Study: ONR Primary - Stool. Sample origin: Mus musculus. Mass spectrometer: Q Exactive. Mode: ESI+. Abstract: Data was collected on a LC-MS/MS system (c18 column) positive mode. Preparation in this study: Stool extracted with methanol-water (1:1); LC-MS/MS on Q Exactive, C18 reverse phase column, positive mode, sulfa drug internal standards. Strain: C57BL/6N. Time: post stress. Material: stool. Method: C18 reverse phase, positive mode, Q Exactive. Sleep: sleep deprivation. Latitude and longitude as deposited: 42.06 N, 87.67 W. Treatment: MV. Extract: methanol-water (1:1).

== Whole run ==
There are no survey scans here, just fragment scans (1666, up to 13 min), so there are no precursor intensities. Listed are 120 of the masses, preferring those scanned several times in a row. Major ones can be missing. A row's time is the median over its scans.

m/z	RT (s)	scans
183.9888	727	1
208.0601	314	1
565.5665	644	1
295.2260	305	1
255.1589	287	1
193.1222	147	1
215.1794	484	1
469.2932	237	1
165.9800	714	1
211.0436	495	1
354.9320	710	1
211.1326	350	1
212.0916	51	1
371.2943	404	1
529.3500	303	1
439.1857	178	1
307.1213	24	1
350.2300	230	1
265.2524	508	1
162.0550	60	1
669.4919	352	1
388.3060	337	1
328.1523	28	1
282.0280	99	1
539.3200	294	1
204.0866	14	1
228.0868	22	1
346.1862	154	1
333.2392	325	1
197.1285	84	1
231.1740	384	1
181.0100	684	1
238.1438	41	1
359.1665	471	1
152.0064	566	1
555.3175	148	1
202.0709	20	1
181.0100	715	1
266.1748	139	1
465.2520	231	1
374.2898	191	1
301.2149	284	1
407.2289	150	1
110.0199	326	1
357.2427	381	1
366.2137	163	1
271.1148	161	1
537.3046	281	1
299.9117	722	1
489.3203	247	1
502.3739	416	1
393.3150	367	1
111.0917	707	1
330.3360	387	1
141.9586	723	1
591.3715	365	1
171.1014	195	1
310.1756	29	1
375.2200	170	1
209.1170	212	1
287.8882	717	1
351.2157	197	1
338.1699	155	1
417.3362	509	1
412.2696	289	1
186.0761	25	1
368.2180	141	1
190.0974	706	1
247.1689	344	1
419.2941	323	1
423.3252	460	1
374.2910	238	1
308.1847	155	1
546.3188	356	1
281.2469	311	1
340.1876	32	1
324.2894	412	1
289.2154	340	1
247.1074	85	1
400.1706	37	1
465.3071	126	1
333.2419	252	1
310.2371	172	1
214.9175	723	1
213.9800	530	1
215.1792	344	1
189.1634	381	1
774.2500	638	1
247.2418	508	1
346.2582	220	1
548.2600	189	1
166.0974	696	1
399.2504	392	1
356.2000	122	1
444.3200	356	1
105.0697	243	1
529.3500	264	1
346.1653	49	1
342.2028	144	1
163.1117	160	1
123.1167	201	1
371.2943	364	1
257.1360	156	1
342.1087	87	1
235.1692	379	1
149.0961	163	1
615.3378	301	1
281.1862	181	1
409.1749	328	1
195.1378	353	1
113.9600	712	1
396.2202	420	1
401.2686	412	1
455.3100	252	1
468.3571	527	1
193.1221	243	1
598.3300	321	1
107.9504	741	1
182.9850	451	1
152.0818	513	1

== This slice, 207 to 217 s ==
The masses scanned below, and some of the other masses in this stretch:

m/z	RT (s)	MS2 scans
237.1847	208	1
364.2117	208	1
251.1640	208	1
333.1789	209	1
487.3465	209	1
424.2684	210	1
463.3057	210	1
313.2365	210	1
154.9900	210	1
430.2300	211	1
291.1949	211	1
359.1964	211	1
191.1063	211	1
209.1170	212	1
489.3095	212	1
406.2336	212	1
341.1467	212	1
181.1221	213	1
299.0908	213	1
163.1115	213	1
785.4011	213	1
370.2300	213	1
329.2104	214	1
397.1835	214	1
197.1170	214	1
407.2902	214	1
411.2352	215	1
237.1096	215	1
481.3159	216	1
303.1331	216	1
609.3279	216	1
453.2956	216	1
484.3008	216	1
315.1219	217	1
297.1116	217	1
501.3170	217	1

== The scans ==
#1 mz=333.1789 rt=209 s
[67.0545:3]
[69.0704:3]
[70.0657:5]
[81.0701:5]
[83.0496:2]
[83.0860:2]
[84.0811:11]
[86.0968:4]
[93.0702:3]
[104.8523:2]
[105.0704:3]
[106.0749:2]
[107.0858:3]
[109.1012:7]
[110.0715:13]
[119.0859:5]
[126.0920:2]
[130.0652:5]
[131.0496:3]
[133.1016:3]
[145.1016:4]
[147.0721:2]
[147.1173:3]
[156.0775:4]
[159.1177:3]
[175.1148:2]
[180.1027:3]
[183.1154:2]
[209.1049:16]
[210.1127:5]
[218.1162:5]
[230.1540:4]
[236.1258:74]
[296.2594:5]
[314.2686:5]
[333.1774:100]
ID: Tentative composition C16H26N2NaO4+. This scan alone may not settle the call. Estimated probability 0.84.
Annotated peaks: 67.0545 = C5H7+ | 70.0657 = C4H8N+ | 81.0701 = C6H9+ | 84.0811 = C5H10N+ | 86.0968 = C5H12N+ | 93.0702 = C7H9+ | 105.0704 = C8H9+ | 107.0858 = C8H11+ | 109.1012 = C8H13+ | 119.0859 = C9H11+ | 130.0652 = C9H8N+ | 145.1016 = C11H13+ | 156.0775 = C9H11NNa+ | 159.1177 = C12H15+ | 180.1027 = C10H14NO2+ | 209.1049 = C11H15NO3+• | 210.1127 = C11H16NO3+ | 230.1540 = C15H20NO+ | 236.1258 = C11H19NNaO3+ loss of C5H7NO | 333.1774 = C16H26N2NaO4+ (precursor)

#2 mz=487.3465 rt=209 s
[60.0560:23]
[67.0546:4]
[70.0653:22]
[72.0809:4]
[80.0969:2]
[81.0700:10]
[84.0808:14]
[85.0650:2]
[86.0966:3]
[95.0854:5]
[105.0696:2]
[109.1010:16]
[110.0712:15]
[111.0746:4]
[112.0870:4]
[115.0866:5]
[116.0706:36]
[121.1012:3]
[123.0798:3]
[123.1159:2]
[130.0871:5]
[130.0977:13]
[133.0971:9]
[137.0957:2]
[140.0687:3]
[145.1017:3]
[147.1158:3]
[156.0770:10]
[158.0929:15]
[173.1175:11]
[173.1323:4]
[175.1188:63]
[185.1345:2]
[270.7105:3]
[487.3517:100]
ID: Fragments with one fitting formula: 173.1323 C13H17+, 173.1175 C9H17O3+, 145.1017 C11H13+, 133.0971 C5H13N2O2+, 130.0977 C5H12N3O+, 116.0706 C5H10NO2+, 115.0866 C5H11N2O+, 112.0870 C5H10N3+, 110.0712 C5H8N3+, 109.1010 C8H13+, 95.0854 C7H11+, 86.0966 C5H12N+, 84.0808 C5H10N+, 81.0700 C6H9+, 72.0809 C4H10N+, 70.0653 C4H8N+, 67.0546 C5H7+. Often a marker: 110.0712 (histidine immonium), 84.0808 (lysine or pipecolate immonium), 70.0653 (proline immonium); isomers are possible.

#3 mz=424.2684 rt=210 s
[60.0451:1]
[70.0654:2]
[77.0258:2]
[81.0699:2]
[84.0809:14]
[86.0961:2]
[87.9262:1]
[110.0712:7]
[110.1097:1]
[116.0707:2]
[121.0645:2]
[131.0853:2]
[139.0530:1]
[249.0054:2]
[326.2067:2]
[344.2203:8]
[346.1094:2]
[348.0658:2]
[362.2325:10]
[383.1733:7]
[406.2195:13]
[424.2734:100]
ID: Fragments with one fitting formula: 131.0853 C10H11+, 116.0707 C5H10NO2+, 110.0712 C5H8N3+, 86.0961 C5H12N+, 84.0809 C5H10N+, 81.0699 C6H9+, 70.0654 C4H8N+, 60.0451 C2H6NO+. Often a marker: 110.0712 (histidine immonium), 86.0961 (leucine or isoleucine immonium), 84.0809 (lysine or pipecolate immonium); isomers are possible.

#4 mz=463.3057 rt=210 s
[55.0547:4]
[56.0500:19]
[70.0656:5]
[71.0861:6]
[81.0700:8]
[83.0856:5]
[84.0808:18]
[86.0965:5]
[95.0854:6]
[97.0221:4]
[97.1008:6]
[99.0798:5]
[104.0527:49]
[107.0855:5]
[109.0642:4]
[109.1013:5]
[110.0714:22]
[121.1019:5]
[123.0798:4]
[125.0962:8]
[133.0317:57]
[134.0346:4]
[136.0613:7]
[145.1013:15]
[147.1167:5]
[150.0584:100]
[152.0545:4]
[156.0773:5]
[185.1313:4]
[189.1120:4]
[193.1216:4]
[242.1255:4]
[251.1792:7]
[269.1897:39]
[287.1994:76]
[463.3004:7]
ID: Fragments with one fitting formula: 147.1167 C11H15+, 145.1013 C11H13+, 125.0962 C8H13O+, 110.0714 C5H8N3+, 109.1013 C8H13+, 107.0855 C8H11+, 97.1008 C7H13+, 95.0854 C7H11+, 86.0965 C5H12N+, 84.0808 C5H10N+, 81.0700 C6H9+, 71.0861 C5H11+, 56.0500 C3H6N+. Often a marker: 110.0714 (histidine immonium), 84.0808 (lysine or pipecolate immonium); isomers are possible.

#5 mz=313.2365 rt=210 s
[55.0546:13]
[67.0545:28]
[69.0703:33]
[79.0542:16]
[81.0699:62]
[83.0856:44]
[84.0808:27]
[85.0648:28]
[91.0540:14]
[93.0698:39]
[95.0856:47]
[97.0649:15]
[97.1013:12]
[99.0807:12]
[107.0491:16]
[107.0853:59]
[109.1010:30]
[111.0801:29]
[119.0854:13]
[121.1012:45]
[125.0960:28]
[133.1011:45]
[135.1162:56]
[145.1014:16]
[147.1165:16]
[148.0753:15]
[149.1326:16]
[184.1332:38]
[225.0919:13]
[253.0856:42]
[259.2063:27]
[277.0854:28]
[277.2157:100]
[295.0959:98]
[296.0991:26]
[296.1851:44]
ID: Mass differences fit 2 H2O to 277.2157. Fragments with one fitting formula: 149.1326 C11H17+, 135.1162 C10H15+, 125.0960 C8H13O+, 121.1012 C9H13+, 109.1010 C8H13+, 107.0853 C8H11+, 107.0491 C7H7O+, 99.0807 C6H11O+, 97.1013 C7H13+, 97.0649 C6H9O+, 95.0856 C7H11+, 93.0698 C7H9+, 91.0540 C7H7+, 85.0648 C5H9O+, 84.0808 C5H10N+, 83.0856 C6H11+, 81.0699 C6H9+, 79.0542 C6H7+, 69.0703 C5H9+, 67.0545 C5H7+, 55.0546 C4H7+. Often a marker: 84.0808 (lysine or pipecolate immonium); isomers are possible.

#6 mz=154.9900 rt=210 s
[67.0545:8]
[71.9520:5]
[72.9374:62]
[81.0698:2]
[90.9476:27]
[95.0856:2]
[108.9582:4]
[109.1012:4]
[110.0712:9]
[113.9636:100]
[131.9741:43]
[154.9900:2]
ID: Likely inorganic or metal-containing ion. Estimated probability 0.80.

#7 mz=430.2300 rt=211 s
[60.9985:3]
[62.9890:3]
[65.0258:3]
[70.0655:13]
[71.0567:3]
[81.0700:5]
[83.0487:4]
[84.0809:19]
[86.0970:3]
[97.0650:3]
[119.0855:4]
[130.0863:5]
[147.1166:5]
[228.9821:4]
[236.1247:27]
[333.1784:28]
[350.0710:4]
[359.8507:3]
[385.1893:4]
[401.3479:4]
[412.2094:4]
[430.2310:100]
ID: Tentative composition C21H33N3NaO5+. This scan alone may not settle the call. Estimated probability 0.85.
Annotated peaks: 70.0655 = C4H8N+ | 81.0700 = C6H9+ | 83.0487 = C5H7O+ | 84.0809 = C5H10N+ | 86.0970 = C5H12N+ | 97.0650 = C6H9O+ | 119.0855 = C9H11+ | 130.0863 = C6H12NO2+ | 147.1166 = C11H15+ | 333.1784 = C16H26N2NaO4+ loss of C5H7NO | 430.2310 = C21H33N3NaO5+ (precursor)

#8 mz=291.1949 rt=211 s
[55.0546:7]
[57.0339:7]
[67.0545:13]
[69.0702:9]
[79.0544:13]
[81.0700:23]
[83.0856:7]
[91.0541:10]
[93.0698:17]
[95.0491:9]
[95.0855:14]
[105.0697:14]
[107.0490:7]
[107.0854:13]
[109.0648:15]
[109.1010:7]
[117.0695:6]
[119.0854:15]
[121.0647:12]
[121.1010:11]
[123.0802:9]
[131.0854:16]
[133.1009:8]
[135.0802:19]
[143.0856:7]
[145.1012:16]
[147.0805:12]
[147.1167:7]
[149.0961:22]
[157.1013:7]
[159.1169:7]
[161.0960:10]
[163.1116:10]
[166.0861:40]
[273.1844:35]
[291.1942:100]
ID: Ion formula C18H27O3+; adduct and structure open. Estimated probability 0.97.
Annotated peaks: 55.0546 = C4H7+ | 57.0339 = C3H5O+ | 67.0545 = C5H7+ | 69.0702 = C5H9+ | 79.0544 = C6H7+ | 81.0700 = C6H9+ | 83.0856 = C6H11+ | 91.0541 = C7H7+ | 93.0698 = C7H9+ | 95.0491 = C6H7O+ | 95.0855 = C7H11+ | 105.0697 = C8H9+ | 107.0490 = C7H7O+ | 107.0854 = C8H11+ | 109.0648 = C7H9O+ | 109.1010 = C8H13+ | 117.0695 = C9H9+ | 119.0854 = C9H11+ | 121.0647 = C8H9O+ | 121.1010 = C9H13+ | 123.0802 = C8H11O+ | 131.0854 = C10H11+ | 133.1009 = C10H13+ | 135.0802 = C9H11O+ | 143.0856 = C11H11+ | 145.1012 = C11H13+ | 147.0805 = C10H11O+ | 147.1167 = C11H15+ | 149.0961 = C10H13O+ | 157.1013 = C12H13+ | 159.1169 = C12H15+ | 161.0960 = C11H13O+ | 163.1116 = C11H15O+ | 273.1844 = C18H25O2+ loss of H2O | 291.1942 = C18H27O3+ (precursor)

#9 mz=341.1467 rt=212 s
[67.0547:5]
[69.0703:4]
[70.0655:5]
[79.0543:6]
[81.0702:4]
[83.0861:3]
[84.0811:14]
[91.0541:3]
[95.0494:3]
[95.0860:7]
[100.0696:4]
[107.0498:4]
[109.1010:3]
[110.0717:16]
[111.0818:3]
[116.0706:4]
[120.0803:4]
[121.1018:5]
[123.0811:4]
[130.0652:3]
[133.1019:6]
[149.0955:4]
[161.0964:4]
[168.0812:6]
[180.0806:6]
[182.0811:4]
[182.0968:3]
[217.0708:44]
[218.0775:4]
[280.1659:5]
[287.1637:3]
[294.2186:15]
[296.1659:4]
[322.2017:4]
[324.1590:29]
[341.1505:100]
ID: Fragments with one fitting formula: 168.0812 C12H10N+, 130.0652 C9H8N+, 123.0811 C8H11O+, 121.1018 C9H13+, 120.0803 C8H10N+, 116.0706 C5H10NO2+, 109.1010 C8H13+, 107.0498 C7H7O+, 95.0860 C7H11+, 95.0494 C6H7O+, 91.0541 C7H7+, 84.0811 C5H10N+, 83.0861 C6H11+, 81.0702 C6H9+, 79.0543 C6H7+, 70.0655 C4H8N+, 69.0703 C5H9+, 67.0547 C5H7+. Often a marker: 84.0811 (lysine or pipecolate immonium); isomers are possible.

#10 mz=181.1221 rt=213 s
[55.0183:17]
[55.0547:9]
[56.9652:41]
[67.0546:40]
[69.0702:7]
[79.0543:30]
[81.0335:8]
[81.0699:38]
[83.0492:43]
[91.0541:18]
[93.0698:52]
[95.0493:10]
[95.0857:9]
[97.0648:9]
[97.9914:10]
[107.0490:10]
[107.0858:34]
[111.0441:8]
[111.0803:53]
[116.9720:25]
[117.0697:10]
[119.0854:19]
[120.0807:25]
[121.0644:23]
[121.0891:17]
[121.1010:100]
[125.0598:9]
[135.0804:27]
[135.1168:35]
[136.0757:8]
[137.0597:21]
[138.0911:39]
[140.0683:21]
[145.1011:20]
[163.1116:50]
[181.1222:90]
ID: Mass differences fit H2O to 163.1116, CH2O2 to 135.1168, C2H6O to 135.0804, C2H4O2 to 121.1010. Candidate ion formulas, none certain: C11H17O2+ 0.93. Assuming C11H17O2+: fragment formulas: 163.1116 C11H15O+, 145.1011 C11H13+, 137.0597 C8H9O2+, 135.1168 C10H15+, 135.0804 C9H11O+, 125.0598 C7H9O2+, 121.1010 C9H13+, 121.0644 C8H9O+, 119.0854 C9H11+, 117.0697 C9H9+, 111.0803 C7H11O+, 111.0441 C6H7O2+, 107.0858 C8H11+, 107.0490 C7H7O+, 97.0648 C6H9O+, 95.0857 C7H11+, 95.0493 C6H7O+, 93.0698 C7H9+, 91.0541 C7H7+, 83.0492 C5H7O+, 81.0699 C6H9+, 81.0335 C5H5O+, 79.0543 C6H7+, 69.0702 C5H9+, 67.0546 C5H7+, 55.0547 C4H7+, 55.0183 C3H3O+.

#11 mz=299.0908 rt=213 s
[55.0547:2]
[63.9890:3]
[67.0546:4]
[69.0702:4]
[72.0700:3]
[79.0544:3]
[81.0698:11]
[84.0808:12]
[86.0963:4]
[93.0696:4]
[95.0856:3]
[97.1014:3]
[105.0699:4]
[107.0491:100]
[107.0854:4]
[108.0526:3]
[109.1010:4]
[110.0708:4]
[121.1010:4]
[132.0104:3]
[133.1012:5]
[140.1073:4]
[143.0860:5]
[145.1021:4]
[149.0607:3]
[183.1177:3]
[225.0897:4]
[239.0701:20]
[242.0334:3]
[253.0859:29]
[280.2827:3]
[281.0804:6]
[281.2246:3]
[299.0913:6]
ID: Mass differences fit CH2O2 to 253.0859, C2H4O2 to 239.0701. Fragments with one fitting formula: 133.1012 C10H13+, 107.0491 C7H7O+, 84.0808 C5H10N+, 81.0698 C6H9+.

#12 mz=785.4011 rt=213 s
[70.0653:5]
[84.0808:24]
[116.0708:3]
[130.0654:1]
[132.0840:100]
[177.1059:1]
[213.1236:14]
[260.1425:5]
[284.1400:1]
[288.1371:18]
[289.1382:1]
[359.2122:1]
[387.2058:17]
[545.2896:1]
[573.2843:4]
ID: Ion C38H57N8O8S+, likely [M+H]+ of C38H56N8O8S; structure open. Estimated probability 0.78.
Annotated peaks: 70.0653 = C4H8N+ | 84.0808 = C5H10N+ | 132.0840 = C6H14NS+
Chance of each structure for C38H56N8O8S [M+H]+: CSCCC(C(=O)NC(CCC(N)=O)C(=O)NC(C(=O)NC(Cc1c[nH]c2ccccc12)C(=O)N1CCCC1C(=O)N1CCCC1C(=O)O)C(C)C)N(C)C (in silico) 0.10 | none of these 0.90

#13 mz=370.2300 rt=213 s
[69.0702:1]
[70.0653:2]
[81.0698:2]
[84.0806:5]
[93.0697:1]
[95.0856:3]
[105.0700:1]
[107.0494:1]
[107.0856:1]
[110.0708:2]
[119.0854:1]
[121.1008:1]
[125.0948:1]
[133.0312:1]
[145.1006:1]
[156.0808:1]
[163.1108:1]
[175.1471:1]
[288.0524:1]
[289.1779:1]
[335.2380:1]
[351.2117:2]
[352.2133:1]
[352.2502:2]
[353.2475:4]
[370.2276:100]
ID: Fragments with one fitting formula: 156.0808 C11H10N+, 145.1006 C11H13+, 121.1008 C9H13+, 119.0854 C9H11+, 110.0708 C5H8N3+, 107.0856 C8H11+, 107.0494 C7H7O+, 105.0700 C8H9+, 95.0856 C7H11+, 93.0697 C7H9+, 84.0806 C5H10N+, 81.0698 C6H9+, 70.0653 C4H8N+, 69.0702 C5H9+. Often a marker: 110.0708 (histidine immonium), 84.0806 (lysine or pipecolate immonium), 70.0653 (proline immonium); isomers are possible.

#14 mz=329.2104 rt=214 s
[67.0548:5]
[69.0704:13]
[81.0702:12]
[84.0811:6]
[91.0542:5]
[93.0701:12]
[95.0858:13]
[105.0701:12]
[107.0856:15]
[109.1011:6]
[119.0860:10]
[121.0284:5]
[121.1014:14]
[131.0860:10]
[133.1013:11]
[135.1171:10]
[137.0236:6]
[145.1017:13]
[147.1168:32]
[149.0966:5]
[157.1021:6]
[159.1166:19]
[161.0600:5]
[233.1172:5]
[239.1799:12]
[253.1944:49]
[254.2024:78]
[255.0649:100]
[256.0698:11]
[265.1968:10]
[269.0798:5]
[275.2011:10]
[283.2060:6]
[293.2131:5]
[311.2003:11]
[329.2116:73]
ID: Tentative composition C21H29O3+. Estimated probability 0.82.
Annotated peaks: 67.0548 = C5H7+ | 69.0704 = C5H9+ | 81.0702 = C6H9+ | 91.0542 = C7H7+ | 93.0701 = C7H9+ | 95.0858 = C7H11+ | 105.0701 = C8H9+ | 107.0856 = C8H11+ | 109.1011 = C8H13+ | 119.0860 = C9H11+ | 121.0284 = C7H5O2+ | 121.1014 = C9H13+ | 131.0860 = C10H11+ | 133.1013 = C10H13+ | 135.1171 = C10H15+ | 137.0236 = C7H5O3+ | 145.1017 = C11H13+ | 147.1168 = C11H15+ | 149.0966 = C10H13O+ | 157.1021 = C12H13+ | 159.1166 = C12H15+ | 161.0600 = C10H9O2+ | 233.1172 = C14H17O3+ loss of C7H12 | 239.1799 = C18H23+ loss of C3H6O3 | 253.1944 = C19H25+ loss of C2H4O3 | 254.2024 = C19H26+• | 275.2011 = C18H27O2+ loss of C3H2O | 283.2060 = C20H27O+ loss of CH2O2 | 311.2003 = C21H27O2+ loss of H2O | 329.2116 = C21H29O3+ (precursor)

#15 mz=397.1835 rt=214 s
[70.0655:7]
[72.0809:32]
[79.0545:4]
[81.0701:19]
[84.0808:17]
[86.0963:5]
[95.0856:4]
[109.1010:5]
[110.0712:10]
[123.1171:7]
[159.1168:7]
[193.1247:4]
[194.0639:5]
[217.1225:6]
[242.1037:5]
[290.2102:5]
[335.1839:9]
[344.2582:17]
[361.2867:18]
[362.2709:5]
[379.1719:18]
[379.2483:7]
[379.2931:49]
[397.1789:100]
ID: Fragments with one fitting formula: 159.1168 C12H15+, 123.1171 C9H15+, 110.0712 C5H8N3+, 109.1010 C8H13+, 95.0856 C7H11+, 86.0963 C5H12N+, 84.0808 C5H10N+, 81.0701 C6H9+, 79.0545 C6H7+, 72.0809 C4H10N+, 70.0655 C4H8N+. Often a marker: 110.0712 (histidine immonium), 84.0808 (lysine or pipecolate immonium); isomers are possible.

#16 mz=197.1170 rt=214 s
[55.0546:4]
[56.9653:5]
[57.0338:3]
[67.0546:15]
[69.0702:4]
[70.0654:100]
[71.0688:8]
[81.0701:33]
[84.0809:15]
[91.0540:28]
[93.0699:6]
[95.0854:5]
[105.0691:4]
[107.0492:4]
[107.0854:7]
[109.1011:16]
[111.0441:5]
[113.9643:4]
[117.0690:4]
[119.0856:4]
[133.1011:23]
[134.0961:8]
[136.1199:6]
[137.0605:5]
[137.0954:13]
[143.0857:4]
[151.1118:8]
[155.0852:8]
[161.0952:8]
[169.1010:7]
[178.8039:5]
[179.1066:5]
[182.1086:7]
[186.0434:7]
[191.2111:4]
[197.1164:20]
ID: Mass differences fit C2H4O2 to 137.0954, CH2O2 + H2O to 133.1011. Fragments with one fitting formula: 151.1118 C10H15O+, 134.0961 C9H12N+, 133.1011 C10H13+, 109.1011 C8H13+, 107.0854 C8H11+, 93.0699 C7H9+, 91.0540 C7H7+, 81.0701 C6H9+, 67.0546 C5H7+. Often a marker: 91.0540 (benzyl or tropylium); isomers are possible.

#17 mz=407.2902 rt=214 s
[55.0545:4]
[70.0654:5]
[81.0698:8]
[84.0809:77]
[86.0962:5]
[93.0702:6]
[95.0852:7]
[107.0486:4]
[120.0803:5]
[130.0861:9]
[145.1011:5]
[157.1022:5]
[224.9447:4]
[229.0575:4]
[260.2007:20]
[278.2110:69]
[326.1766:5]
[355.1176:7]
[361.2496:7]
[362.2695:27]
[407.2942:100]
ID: Mass differences fit CH3NO to 362.2695. Candidate ion formulas, none certain: C23H39N2O4+ 0.76. Top candidate: [M+H]+ of C23H38N2O4. Assuming C23H39N2O4+: fragments: 362.2695 C22H36NO3+, 361.2496 C21H33N2O3+, 278.2110 C17H28NO2+, 260.2007 C17H26NO+, 145.1011 C11H13+, 130.0861 C6H12NO2+, 120.0803 C8H10N+, 107.0486 C7H7O+, 95.0852 C7H11+, 93.0702 C7H9+, 86.0962 C5H12N+, 84.0809 C5H10N+, 81.0698 C6H9+, 70.0654 C4H8N+, 55.0545 C4H7+.

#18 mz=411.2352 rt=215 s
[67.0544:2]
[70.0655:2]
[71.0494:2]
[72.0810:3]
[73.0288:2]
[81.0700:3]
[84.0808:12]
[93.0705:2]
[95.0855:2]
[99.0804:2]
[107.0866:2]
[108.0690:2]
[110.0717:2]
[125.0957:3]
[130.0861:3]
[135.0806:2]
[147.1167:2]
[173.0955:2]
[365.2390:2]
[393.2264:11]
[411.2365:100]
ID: Fragments with one fitting formula: 147.1167 C11H15+, 135.0806 C9H11O+, 130.0861 C6H12NO2+, 99.0804 C6H11O+, 95.0855 C7H11+, 93.0705 C7H9+, 84.0808 C5H10N+, 81.0700 C6H9+, 73.0288 C3H5O2+, 72.0810 C4H10N+, 71.0494 C4H7O+, 70.0655 C4H8N+, 67.0544 C5H7+. Often a marker: 84.0808 (lysine or pipecolate immonium), 70.0655 (proline immonium); isomers are possible.

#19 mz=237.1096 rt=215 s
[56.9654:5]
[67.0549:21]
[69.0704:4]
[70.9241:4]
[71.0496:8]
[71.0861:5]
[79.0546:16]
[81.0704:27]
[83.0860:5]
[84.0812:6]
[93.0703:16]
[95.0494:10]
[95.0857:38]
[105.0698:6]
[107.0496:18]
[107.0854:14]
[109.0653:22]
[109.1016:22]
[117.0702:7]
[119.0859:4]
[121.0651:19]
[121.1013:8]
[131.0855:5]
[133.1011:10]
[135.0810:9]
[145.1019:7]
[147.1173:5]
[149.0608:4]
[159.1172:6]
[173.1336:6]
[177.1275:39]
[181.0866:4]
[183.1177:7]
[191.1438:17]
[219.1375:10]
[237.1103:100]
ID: Fragments with one fitting formula: 121.1013 C9H13+, 109.1016 C8H13+, 109.0653 C7H9O+, 107.0854 C8H11+, 95.0857 C7H11+, 95.0494 C6H7O+, 93.0703 C7H9+, 84.0812 C5H10N+, 83.0860 C6H11+, 81.0704 C6H9+, 79.0546 C6H7+, 71.0861 C5H11+, 71.0496 C4H7O+, 69.0704 C5H9+, 67.0549 C5H7+. Often a marker: 84.0812 (lysine or pipecolate immonium); isomers are possible.

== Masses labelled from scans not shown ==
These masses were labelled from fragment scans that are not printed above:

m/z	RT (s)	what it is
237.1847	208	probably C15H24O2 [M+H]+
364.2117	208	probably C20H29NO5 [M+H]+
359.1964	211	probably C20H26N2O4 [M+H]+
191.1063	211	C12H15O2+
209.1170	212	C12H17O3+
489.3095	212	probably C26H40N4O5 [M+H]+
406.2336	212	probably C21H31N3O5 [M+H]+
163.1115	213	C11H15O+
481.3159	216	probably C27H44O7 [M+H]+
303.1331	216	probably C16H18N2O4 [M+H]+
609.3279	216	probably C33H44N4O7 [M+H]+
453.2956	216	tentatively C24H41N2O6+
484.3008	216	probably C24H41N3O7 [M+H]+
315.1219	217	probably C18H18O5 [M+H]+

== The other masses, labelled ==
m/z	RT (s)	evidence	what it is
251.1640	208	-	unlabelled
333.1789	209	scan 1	tentatively C16H26N2NaO4+
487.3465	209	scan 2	unlabelled
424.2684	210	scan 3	unlabelled
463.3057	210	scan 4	unlabelled
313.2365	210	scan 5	unlabelled
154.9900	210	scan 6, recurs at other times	probably an inorganic or metal-containing ion (perhaps background, or a peak's tail)
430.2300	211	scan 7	tentatively C21H33N3NaO5+
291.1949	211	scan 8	C18H27O3+
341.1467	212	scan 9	unlabelled
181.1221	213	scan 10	unlabelled
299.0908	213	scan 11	unlabelled
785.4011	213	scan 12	probably C38H56N8O8S [M+H]+
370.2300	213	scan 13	unlabelled
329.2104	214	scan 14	tentatively C21H29O3+
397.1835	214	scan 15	unlabelled
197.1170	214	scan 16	unlabelled
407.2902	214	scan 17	unlabelled
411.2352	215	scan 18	unlabelled
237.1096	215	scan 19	unlabelled
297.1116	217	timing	probably [M+H-H2O]+ of the molecule that gives 315.1219 (C18H18O5)
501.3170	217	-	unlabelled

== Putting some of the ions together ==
- At 217 s, 2 masses probably come from one molecule, C18H18O5: 315.1219 [M+H]+ and 297.1116 [M+H-H2O]+.